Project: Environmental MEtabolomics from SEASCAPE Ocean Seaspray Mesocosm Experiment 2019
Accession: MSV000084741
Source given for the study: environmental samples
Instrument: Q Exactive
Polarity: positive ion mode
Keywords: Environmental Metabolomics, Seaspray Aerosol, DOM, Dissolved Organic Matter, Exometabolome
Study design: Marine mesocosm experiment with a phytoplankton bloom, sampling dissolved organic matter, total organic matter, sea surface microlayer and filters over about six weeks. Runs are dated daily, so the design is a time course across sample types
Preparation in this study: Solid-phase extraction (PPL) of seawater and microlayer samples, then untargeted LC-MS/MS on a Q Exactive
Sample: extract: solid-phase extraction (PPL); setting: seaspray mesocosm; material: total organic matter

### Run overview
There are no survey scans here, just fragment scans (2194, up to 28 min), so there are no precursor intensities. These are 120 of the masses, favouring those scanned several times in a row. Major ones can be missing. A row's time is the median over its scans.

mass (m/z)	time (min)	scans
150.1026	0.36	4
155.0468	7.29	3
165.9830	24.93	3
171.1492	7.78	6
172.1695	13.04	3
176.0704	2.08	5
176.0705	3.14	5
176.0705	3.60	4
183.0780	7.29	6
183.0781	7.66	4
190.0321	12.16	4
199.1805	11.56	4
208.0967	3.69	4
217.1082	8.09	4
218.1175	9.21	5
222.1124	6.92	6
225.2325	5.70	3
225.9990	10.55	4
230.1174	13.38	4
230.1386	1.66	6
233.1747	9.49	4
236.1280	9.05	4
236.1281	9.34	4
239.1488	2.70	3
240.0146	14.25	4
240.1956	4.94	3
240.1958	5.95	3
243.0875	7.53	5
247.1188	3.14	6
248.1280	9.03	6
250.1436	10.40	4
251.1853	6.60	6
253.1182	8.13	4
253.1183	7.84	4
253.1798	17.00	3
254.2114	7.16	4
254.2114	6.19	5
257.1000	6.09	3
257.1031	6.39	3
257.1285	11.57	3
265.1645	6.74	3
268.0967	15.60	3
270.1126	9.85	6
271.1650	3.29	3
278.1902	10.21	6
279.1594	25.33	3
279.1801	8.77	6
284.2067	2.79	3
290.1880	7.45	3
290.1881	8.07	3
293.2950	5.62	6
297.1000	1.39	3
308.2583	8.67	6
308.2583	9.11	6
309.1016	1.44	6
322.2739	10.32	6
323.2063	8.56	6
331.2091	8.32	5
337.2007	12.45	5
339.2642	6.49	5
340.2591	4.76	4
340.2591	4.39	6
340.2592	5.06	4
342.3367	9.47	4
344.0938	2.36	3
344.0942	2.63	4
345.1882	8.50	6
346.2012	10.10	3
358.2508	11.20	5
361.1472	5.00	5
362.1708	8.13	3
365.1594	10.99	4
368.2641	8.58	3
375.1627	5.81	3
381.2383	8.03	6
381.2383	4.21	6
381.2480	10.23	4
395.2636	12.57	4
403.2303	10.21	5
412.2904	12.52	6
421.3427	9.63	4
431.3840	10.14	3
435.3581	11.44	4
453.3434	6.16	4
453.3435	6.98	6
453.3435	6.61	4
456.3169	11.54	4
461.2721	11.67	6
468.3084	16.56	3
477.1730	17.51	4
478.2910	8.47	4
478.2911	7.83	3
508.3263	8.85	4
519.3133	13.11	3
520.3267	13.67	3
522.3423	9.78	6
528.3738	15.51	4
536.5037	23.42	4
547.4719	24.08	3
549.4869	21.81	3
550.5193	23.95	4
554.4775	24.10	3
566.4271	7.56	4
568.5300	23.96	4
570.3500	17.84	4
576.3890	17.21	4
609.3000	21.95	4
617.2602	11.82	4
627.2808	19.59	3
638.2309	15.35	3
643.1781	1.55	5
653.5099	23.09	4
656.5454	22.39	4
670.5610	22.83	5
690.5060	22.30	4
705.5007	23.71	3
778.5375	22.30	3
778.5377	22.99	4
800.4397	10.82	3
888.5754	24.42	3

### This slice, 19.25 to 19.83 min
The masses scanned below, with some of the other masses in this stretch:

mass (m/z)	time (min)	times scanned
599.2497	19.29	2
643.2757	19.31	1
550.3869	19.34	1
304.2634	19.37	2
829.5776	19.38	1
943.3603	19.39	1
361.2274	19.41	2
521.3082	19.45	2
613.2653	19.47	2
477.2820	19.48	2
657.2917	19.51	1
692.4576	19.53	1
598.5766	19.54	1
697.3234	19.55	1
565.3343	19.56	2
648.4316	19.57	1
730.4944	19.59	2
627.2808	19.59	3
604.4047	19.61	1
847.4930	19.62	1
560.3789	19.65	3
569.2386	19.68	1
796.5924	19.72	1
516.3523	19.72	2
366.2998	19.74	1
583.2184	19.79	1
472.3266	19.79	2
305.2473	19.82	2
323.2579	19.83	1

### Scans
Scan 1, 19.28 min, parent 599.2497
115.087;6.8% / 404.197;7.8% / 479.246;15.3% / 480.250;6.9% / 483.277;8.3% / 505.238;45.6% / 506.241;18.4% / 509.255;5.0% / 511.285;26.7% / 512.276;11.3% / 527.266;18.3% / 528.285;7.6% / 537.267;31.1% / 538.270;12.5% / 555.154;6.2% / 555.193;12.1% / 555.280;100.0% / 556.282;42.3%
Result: Ion formula C33H35N4O7+; adduct and structure open. A better scan would help confirm this. Some main peaks are unassigned, so the spectrum may be mixed.

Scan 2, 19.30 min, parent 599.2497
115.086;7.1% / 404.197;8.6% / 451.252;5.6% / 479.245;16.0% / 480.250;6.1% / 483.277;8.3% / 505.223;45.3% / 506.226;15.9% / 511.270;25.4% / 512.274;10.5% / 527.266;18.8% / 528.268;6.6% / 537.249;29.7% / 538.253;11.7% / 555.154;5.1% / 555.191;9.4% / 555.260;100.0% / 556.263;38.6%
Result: Likely formula C33H34N4O7 ([M+H]+, ion C33H35N4O7+). Class: Tetrapyrroles and derivatives.
Annotated peaks: m/z 115.086 C5H11N2O+; m/z 404.197 C24H26N3O3+; m/z 479.245 C30H31N4O2+; m/z 511.270 C31H35N4O3+ (C2O4 lost); m/z 527.266 C31H35N4O4+ (C2O3 lost); m/z 537.249 C32H33N4O4+ (CH2O3 lost); m/z 555.260 C32H35N4O5+ (CO2 lost)

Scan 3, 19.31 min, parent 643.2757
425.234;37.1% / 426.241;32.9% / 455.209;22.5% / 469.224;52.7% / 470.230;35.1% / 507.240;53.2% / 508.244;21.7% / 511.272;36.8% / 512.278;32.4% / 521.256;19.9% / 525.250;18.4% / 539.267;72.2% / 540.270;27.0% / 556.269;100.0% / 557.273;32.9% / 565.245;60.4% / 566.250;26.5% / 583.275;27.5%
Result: Likely formula C35H38N4O8 ([M+H]+, ion C35H39N4O8+). Class: Tetrapyrroles and derivatives.
Annotated peaks: m/z 425.234 C27H29N4O+; m/z 469.224 C28H29N4O3+; m/z 511.272 C33H37NO4+•; m/z 512.278 C31H36N4O3+•; m/z 521.256 C34H35NO4+•; m/z 525.250 C31H33N4O4+; m/z 556.269 C34H38NO6+ (CHN3O2 lost); m/z 565.245 C33H33N4O5+ (C2H6O3 lost)

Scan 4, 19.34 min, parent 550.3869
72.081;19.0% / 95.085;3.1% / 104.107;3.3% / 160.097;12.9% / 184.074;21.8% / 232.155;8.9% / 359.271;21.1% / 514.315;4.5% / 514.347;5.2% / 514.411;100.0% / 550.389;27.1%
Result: Precursor loses HCl to 514.411. Low-mass fragments fit 160.097 C7H14NO3+, 72.081 C4H10N+. Formula: undetermined. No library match.

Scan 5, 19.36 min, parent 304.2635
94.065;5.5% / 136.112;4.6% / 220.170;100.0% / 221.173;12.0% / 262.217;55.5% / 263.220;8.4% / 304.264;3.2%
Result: Likely formula C20H33NO ([M+H]+, ion C20H34NO+). Class: Benzene and substituted derivatives.
Annotated peaks: m/z 94.065 C6H8N+; m/z 136.112 C9H14N+; m/z 220.170 C14H22NO+ (C6H12 lost); m/z 262.217 C17H28NO+ (C3H6 lost); m/z 304.264 precursor
Ranked candidates for C20H33NO [M+H]+: CCCCCCCC(=O)Nc1c(C(C)C)cccc1C(C)C (in silico) 16%; not listed 84%

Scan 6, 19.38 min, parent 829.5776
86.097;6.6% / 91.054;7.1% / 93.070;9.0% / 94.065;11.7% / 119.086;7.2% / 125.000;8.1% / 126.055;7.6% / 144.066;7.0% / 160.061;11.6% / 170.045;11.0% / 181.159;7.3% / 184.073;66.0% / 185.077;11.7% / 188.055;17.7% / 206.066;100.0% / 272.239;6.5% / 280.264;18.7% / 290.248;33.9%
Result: Low-mass fragments fit 170.045 C7H8NO4+, 160.061 C6H10NO4+, 144.066 C6H10NO3+, 126.055 C6H8NO2+, 119.086 C9H11+, 94.065 C6H8N+, 93.070 C7H9+, 91.054 C7H7+, 86.097 C5H12N+. Formula: undetermined. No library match.

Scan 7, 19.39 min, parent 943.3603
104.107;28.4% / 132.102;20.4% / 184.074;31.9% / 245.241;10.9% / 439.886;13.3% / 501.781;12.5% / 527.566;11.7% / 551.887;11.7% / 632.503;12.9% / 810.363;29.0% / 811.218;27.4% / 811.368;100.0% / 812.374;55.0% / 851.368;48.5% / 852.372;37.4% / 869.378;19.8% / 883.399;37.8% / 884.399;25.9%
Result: Low-mass fragments fit 132.102 C6H14NO2+, 104.107 C5H14NO+. Formula: undetermined. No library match.

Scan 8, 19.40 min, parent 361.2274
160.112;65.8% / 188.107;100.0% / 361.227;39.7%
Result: Likely formula C24H28N2O ([M+H]+, ion C24H29N2O+).
Annotated peaks: m/z 160.112 C11H14N+; m/z 188.107 C12H14NO+; m/z 361.227 precursor
Ranked candidates for C24H28N2O [M+H]+: CN1C(=CC2C(=O)C(C)(C)c3ccccc3N2C)C(C)(C)c2ccccc21 26%; CN1C2=CC3(OC2C(C)(C)c2ccccc21)N(C)c1ccccc1C3(C)C 11%; CN(C)c1ccc(C=C2CCCC(=Cc3ccc(N(C)C)cc3)C2=O)cc1 5%; not listed 58%

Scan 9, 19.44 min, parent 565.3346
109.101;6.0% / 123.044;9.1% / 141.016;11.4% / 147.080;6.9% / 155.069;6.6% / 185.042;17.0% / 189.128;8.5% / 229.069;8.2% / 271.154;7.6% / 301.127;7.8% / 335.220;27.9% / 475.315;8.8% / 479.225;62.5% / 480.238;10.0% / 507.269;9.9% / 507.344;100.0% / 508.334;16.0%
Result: Likely formula C29H50O9 ([M+Na]+, ion C29H50NaO9+). A better scan would help confirm this.
Annotated peaks: m/z 109.101 C8H13+; m/z 123.044 C7H7O2+; m/z 141.016 C4H6NaO4+; m/z 147.080 C10H11O+; m/z 185.042 C6H10NaO5+; m/z 189.128 C13H17O+; m/z 271.154 C14H23O5+; m/z 301.127 C14H21O7+; m/z 335.220 C18H32NaO4+; m/z 479.225 C23H36NaO9+ (C6H14 lost)

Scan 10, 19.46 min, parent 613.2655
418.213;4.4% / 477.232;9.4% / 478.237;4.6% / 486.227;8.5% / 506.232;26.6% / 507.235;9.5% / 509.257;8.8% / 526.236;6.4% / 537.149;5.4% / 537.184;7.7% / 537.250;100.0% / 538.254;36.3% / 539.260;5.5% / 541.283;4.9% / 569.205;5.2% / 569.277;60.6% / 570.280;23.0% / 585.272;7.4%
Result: Best ion formula, uncertain: C34H37N4O7+.
Annotated peaks: m/z 418.213 C25H28N3O3+; m/z 486.227 C30H32NO5+; m/z 506.232 C33H32NO4+; m/z 537.250 C32H33N4O4+ (C2H4O3 lost); m/z 569.205 C31H29N4O7+ (C3H8 lost); m/z 569.277 C33H37N4O5+ (CO2 lost); m/z 585.272 C33H37N4O6+ (CO lost)

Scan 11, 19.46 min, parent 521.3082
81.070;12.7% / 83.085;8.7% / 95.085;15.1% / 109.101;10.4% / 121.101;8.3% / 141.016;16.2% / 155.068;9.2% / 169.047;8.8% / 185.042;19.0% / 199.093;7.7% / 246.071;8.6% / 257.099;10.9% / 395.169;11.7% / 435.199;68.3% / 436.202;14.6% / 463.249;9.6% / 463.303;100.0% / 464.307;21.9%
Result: Likely formula C27H46O8 ([M+Na]+, ion C27H46NaO8+).
Annotated peaks: m/z 81.070 C6H9+; m/z 83.085 C6H11+; m/z 95.085 C7H11+; m/z 109.101 C8H13+; m/z 121.101 C9H13+; m/z 141.016 C4H6NaO4+; m/z 155.068 C6H12NaO3+; m/z 169.047 C6H10NaO4+; m/z 185.042 C6H10NaO5+; m/z 199.093 C8H16NaO4+; m/z 257.099 C10H18NaO6+; m/z 435.199 C21H32NaO8+ (C6H14 lost); m/z 463.303 C25H44NaO6+ (C2H2O2 lost)

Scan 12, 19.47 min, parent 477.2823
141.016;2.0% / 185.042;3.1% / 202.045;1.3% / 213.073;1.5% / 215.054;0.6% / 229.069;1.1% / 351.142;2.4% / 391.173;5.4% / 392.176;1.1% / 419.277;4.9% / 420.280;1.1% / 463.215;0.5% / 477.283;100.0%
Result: Likely formula C25H42O7 ([M+Na]+, ion C25H42NaO7+). Class: Benzene and substituted derivatives.
Annotated peaks: m/z 141.016 C4H6NaO4+; m/z 185.042 C6H10NaO5+; m/z 213.073 C8H14NaO5+; m/z 229.069 C8H14NaO6+; m/z 351.142 C16H24NaO7+; m/z 391.173 C19H28NaO7+ (C6H14 lost); m/z 419.277 C23H40NaO5+ (C2H2O2 lost); m/z 477.283 precursor

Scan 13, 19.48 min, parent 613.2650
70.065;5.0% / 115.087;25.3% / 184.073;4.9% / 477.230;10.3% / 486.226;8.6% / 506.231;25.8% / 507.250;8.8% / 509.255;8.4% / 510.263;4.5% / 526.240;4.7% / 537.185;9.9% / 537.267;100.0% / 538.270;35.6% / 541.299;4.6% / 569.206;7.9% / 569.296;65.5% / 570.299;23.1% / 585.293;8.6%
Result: Low-mass fragments fit 115.087 C5H11N2O+, 70.065 C4H8N+. Formula: undetermined. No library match.

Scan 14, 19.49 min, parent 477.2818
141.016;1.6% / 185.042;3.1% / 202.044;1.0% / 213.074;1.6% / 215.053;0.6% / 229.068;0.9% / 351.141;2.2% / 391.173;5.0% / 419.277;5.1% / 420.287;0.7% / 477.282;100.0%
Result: Likely formula C25H42O7 ([M+Na]+, ion C25H42NaO7+). Class: Benzene and substituted derivatives.
Annotated peaks: m/z 141.016 C4H6NaO4+; m/z 185.042 C6H10NaO5+; m/z 213.074 C8H14NaO5+; m/z 215.053 C7H12NaO6+; m/z 229.068 C8H14NaO6+; m/z 351.141 C16H24NaO7+; m/z 391.173 C19H28NaO7+ (C6H14 lost); m/z 419.277 C23H40NaO5+ (C2H2O2 lost); m/z 420.287 C25H40O5+•; m/z 477.282 precursor

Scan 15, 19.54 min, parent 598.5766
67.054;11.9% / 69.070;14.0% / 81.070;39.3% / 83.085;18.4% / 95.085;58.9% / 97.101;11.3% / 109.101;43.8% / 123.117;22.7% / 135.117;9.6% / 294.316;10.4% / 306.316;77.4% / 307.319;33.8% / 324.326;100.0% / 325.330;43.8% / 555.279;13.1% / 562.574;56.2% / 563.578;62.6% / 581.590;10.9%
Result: Tentatively the lipid Cer 37:0;O3 (C37H75NO4, [M+H]+).
Annotated peaks: m/z 67.054 C5H7+; m/z 69.070 C5H9+; m/z 81.070 C6H9+; m/z 83.085 C6H11+; m/z 95.085 C7H11+; m/z 97.101 C7H13+; m/z 109.101 C8H13+; m/z 123.117 C9H15+; m/z 135.117 C10H15+; m/z 294.316 C20H40N+; m/z 306.316 C21H40N+; m/z 324.326 C21H42NO+

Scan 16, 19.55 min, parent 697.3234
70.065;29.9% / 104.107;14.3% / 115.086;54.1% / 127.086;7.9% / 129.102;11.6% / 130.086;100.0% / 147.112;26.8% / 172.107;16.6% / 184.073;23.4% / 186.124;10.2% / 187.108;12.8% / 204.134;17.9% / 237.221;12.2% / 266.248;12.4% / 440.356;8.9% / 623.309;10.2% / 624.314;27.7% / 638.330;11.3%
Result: Low-mass fragments fit 147.112 C6H15N2O2+, 130.086 C6H12NO2+, 129.102 C6H13N2O+, 115.086 C5H11N2O+, 104.107 C5H14NO+, 70.065 C4H8N+. Formula: undetermined. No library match.

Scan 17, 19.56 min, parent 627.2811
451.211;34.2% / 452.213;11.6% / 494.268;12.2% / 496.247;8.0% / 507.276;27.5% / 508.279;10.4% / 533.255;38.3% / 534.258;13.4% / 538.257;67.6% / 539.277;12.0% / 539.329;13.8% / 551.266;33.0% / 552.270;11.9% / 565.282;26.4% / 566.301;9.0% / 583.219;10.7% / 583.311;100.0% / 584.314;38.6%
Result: Best ion formula, uncertain: C35H39N4O7+. A better scan would help confirm this.
Annotated peaks: m/z 451.211 C27H31O6+; m/z 507.276 C32H35N4O2+; m/z 533.255 C33H33N4O3+ (C2H6O4 lost); m/z 538.257 C32H34N4O4+•; m/z 539.277 C33H37N3O4+•; m/z 551.266 C33H35N4O4+ (C2H4O3 lost); m/z 565.282 C34H37N4O4+ (CH2O3 lost); m/z 583.219 C32H31N4O7+ (C3H8 lost)

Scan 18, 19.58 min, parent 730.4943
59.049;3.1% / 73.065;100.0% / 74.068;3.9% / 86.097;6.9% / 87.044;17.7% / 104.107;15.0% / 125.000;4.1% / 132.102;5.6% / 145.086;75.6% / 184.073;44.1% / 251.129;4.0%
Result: Low-mass fragments fit 145.086 C7H13O3+, 132.102 C6H14NO2+, 104.107 C5H14NO+, 87.044 C4H7O2+, 86.097 C5H12N+, 73.065 C4H9O+. Formula: undetermined. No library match.

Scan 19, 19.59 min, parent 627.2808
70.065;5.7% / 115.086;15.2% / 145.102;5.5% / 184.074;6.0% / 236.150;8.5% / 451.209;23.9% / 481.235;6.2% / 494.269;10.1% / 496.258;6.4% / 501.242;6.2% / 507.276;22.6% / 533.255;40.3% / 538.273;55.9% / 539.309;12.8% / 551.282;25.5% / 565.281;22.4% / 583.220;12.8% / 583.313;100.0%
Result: Best ion formula, uncertain: C35H39N4O7+. A better scan would help confirm this.

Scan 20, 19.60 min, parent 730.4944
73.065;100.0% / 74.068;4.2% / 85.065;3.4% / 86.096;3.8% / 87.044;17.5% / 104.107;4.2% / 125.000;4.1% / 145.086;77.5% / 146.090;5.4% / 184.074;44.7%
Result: Low-mass fragments fit 145.086 C7H13O3+, 87.044 C4H7O2+, 73.065 C4H9O+. Formula: undetermined. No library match.

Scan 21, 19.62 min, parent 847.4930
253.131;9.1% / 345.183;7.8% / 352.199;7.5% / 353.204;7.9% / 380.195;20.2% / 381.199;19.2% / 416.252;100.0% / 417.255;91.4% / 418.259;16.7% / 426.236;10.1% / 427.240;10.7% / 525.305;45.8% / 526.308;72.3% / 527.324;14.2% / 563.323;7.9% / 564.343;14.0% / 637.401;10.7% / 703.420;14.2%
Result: Likely formula C44H68N6O9 ([M+Na]+, ion C44H68N6NaO9+).
Annotated peaks: m/z 253.131 C14H18N2NaO+; m/z 345.183 C22H26NaO2+; m/z 353.204 C16H30N2NaO5+; m/z 380.195 C20H27N3NaO3+; m/z 416.252 C21H35N3NaO4+; m/z 564.343 C33H46N3O5+; m/z 637.401 C41H53N2O4+

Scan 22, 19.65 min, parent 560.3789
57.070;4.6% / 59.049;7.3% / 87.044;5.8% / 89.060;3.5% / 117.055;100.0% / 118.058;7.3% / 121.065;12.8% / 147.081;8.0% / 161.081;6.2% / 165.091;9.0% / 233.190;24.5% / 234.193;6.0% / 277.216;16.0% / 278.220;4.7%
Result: Likely formula C29H50O9 ([M+NH4]+, ion C29H54NO9+). Class: Benzene and substituted derivatives.
Annotated peaks: m/z 57.070 C4H9+; m/z 59.049 C3H7O+; m/z 87.044 C4H7O2+; m/z 117.055 C5H9O3+; m/z 121.065 C8H9O+; m/z 147.081 C10H11O+; m/z 161.081 C7H13O4+; m/z 165.091 C10H13O2+; m/z 233.190 C16H25O+; m/z 277.216 C18H29O2+
Ranked candidates for C29H50O9 [M+NH4]+: COC(=O)COCCOCCOCCOCCOCCOCCOc1ccc(C(C)(C)CC(C)(C)C)cc1 (in silico) 22%; CCCCCCCCc1ccc(OCCOCCOCCOCCOCCOCCOCC(=O)OC)cc1 4%; not listed 74%

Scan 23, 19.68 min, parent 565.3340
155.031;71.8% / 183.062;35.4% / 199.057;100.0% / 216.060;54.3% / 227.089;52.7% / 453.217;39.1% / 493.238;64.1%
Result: Likely formula C29H50O9 ([M+Na]+, ion C29H50NaO9+). Class: Benzene and substituted derivatives. This ion alone may not settle the call.
Annotated peaks: m/z 155.031 C5H8NaO4+; m/z 183.062 C7H12NaO4+; m/z 199.057 C7H12NaO5+; m/z 227.089 C9H16NaO5+

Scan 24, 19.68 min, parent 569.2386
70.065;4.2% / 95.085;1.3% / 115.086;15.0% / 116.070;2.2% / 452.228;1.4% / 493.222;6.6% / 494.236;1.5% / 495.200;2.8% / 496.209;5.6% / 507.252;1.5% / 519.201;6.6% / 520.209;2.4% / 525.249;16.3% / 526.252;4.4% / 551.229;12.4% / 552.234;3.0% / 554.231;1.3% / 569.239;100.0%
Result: Likely formula C32H32N4O6 ([M+H]+, ion C32H33N4O6+). Class: Tetrapyrroles and derivatives.
Annotated peaks: m/z 70.065 C4H8N+; m/z 95.085 C7H11+; m/z 115.086 C5H11N2O+; m/z 116.070 C5H10NO2+; m/z 493.222 C30H29N4O3+ (C2H4O3 lost); m/z 496.209 C29H28N4O4+•; m/z 519.201 C31H27N4O4+; m/z 520.209 C31H28N4O4+•; m/z 525.249 C31H33N4O4+ (CO2 lost); m/z 551.229 C32H31N4O5+ (H2O lost); m/z 569.239 precursor

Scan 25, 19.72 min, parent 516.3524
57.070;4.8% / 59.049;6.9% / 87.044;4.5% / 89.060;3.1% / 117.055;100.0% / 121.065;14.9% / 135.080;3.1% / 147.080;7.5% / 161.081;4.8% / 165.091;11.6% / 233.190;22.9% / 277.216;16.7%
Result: Likely formula C27H46O8 ([M+NH4]+, ion C27H50NO8+). Class: Benzene and substituted derivatives.
Annotated peaks: m/z 57.070 C4H9+; m/z 59.049 C3H7O+; m/z 87.044 C4H7O2+; m/z 117.055 C5H9O3+; m/z 121.065 C8H9O+; m/z 147.080 C10H11O+; m/z 161.081 C7H13O4+; m/z 165.091 C10H13O2+; m/z 233.190 C16H25O+; m/z 277.216 C18H29O2+
Ranked candidates for C27H46O8 [M+NH4]+: COC(=O)COCCOCCOCCOCCOCCOc1ccc(C(C)(C)CC(C)(C)C)cc1 (in silico) 23%; not listed 77%

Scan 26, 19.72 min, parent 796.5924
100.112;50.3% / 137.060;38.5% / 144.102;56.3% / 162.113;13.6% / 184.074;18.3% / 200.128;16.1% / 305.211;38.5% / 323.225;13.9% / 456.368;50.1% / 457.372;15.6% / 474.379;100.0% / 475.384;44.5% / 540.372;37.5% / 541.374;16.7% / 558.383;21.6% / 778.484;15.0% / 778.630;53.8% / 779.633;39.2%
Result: Low-mass fragments fit 162.113 C7H16NO3+, 144.102 C7H14NO2+, 137.060 C8H9O2+, 100.112 C6H14N+. Formula: undetermined. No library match.

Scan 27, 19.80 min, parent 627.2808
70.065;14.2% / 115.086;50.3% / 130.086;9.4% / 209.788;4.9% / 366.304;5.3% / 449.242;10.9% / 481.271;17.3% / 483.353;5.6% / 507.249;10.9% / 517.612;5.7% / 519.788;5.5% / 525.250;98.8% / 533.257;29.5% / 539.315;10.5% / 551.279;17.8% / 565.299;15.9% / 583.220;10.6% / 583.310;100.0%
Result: Likely formula C35H38N4O7 ([M+H]+, ion C35H39N4O7+). Class: Tetrapyrroles and derivatives. A better scan would help confirm this.
Annotated peaks: m/z 70.065 C4H8N+; m/z 115.086 C5H11N2O+; m/z 130.086 C6H12NO2+; m/z 507.249 C29H35N2O6+; m/z 525.250 C31H33N4O4+; m/z 551.279 C34H37N3O4+•; m/z 583.220 C32H31N4O7+ (C3H8 lost)

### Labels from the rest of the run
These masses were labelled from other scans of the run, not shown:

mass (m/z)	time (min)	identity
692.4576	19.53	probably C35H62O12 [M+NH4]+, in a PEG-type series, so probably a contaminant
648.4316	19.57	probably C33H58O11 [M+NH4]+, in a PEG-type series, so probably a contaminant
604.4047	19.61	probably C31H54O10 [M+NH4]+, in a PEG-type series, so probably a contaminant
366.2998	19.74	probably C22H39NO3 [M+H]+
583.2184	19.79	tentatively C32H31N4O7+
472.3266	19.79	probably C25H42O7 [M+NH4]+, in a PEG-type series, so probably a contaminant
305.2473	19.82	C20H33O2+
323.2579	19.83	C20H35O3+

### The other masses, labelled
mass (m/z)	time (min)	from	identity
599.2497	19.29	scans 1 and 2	probably C33H34N4O7 [M+H]+
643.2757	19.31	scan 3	probably C35H38N4O8 [M+H]+
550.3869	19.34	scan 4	unknown
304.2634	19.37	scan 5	probably C20H33NO [M+H]+
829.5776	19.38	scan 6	unknown
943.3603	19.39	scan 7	unknown
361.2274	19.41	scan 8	probably C24H28N2O [M+H]+
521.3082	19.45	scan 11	probably C27H46O8 [M+Na]+
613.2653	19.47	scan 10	tentatively C34H37N4O7+
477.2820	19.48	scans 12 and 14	probably C25H42O7 [M+Na]+
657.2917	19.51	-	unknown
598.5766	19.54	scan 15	tentatively Cer 37:0;O3, C37H75NO4 [M+H]+
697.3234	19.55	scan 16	unknown
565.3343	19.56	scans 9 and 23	probably C29H50O9 [M+Na]+
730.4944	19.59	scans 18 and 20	unknown
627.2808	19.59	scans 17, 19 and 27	probably C35H38N4O7 [M+H]+
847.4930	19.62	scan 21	probably C44H68N6O9 [M+Na]+
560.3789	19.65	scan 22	probably C29H50O9 [M+NH4]+, in a PEG-type series, so probably a contaminant
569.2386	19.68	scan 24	probably C32H32N4O6 [M+H]+
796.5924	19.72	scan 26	unknown
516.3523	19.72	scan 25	probably C27H46O8 [M+NH4]+, in a PEG-type series, so probably a contaminant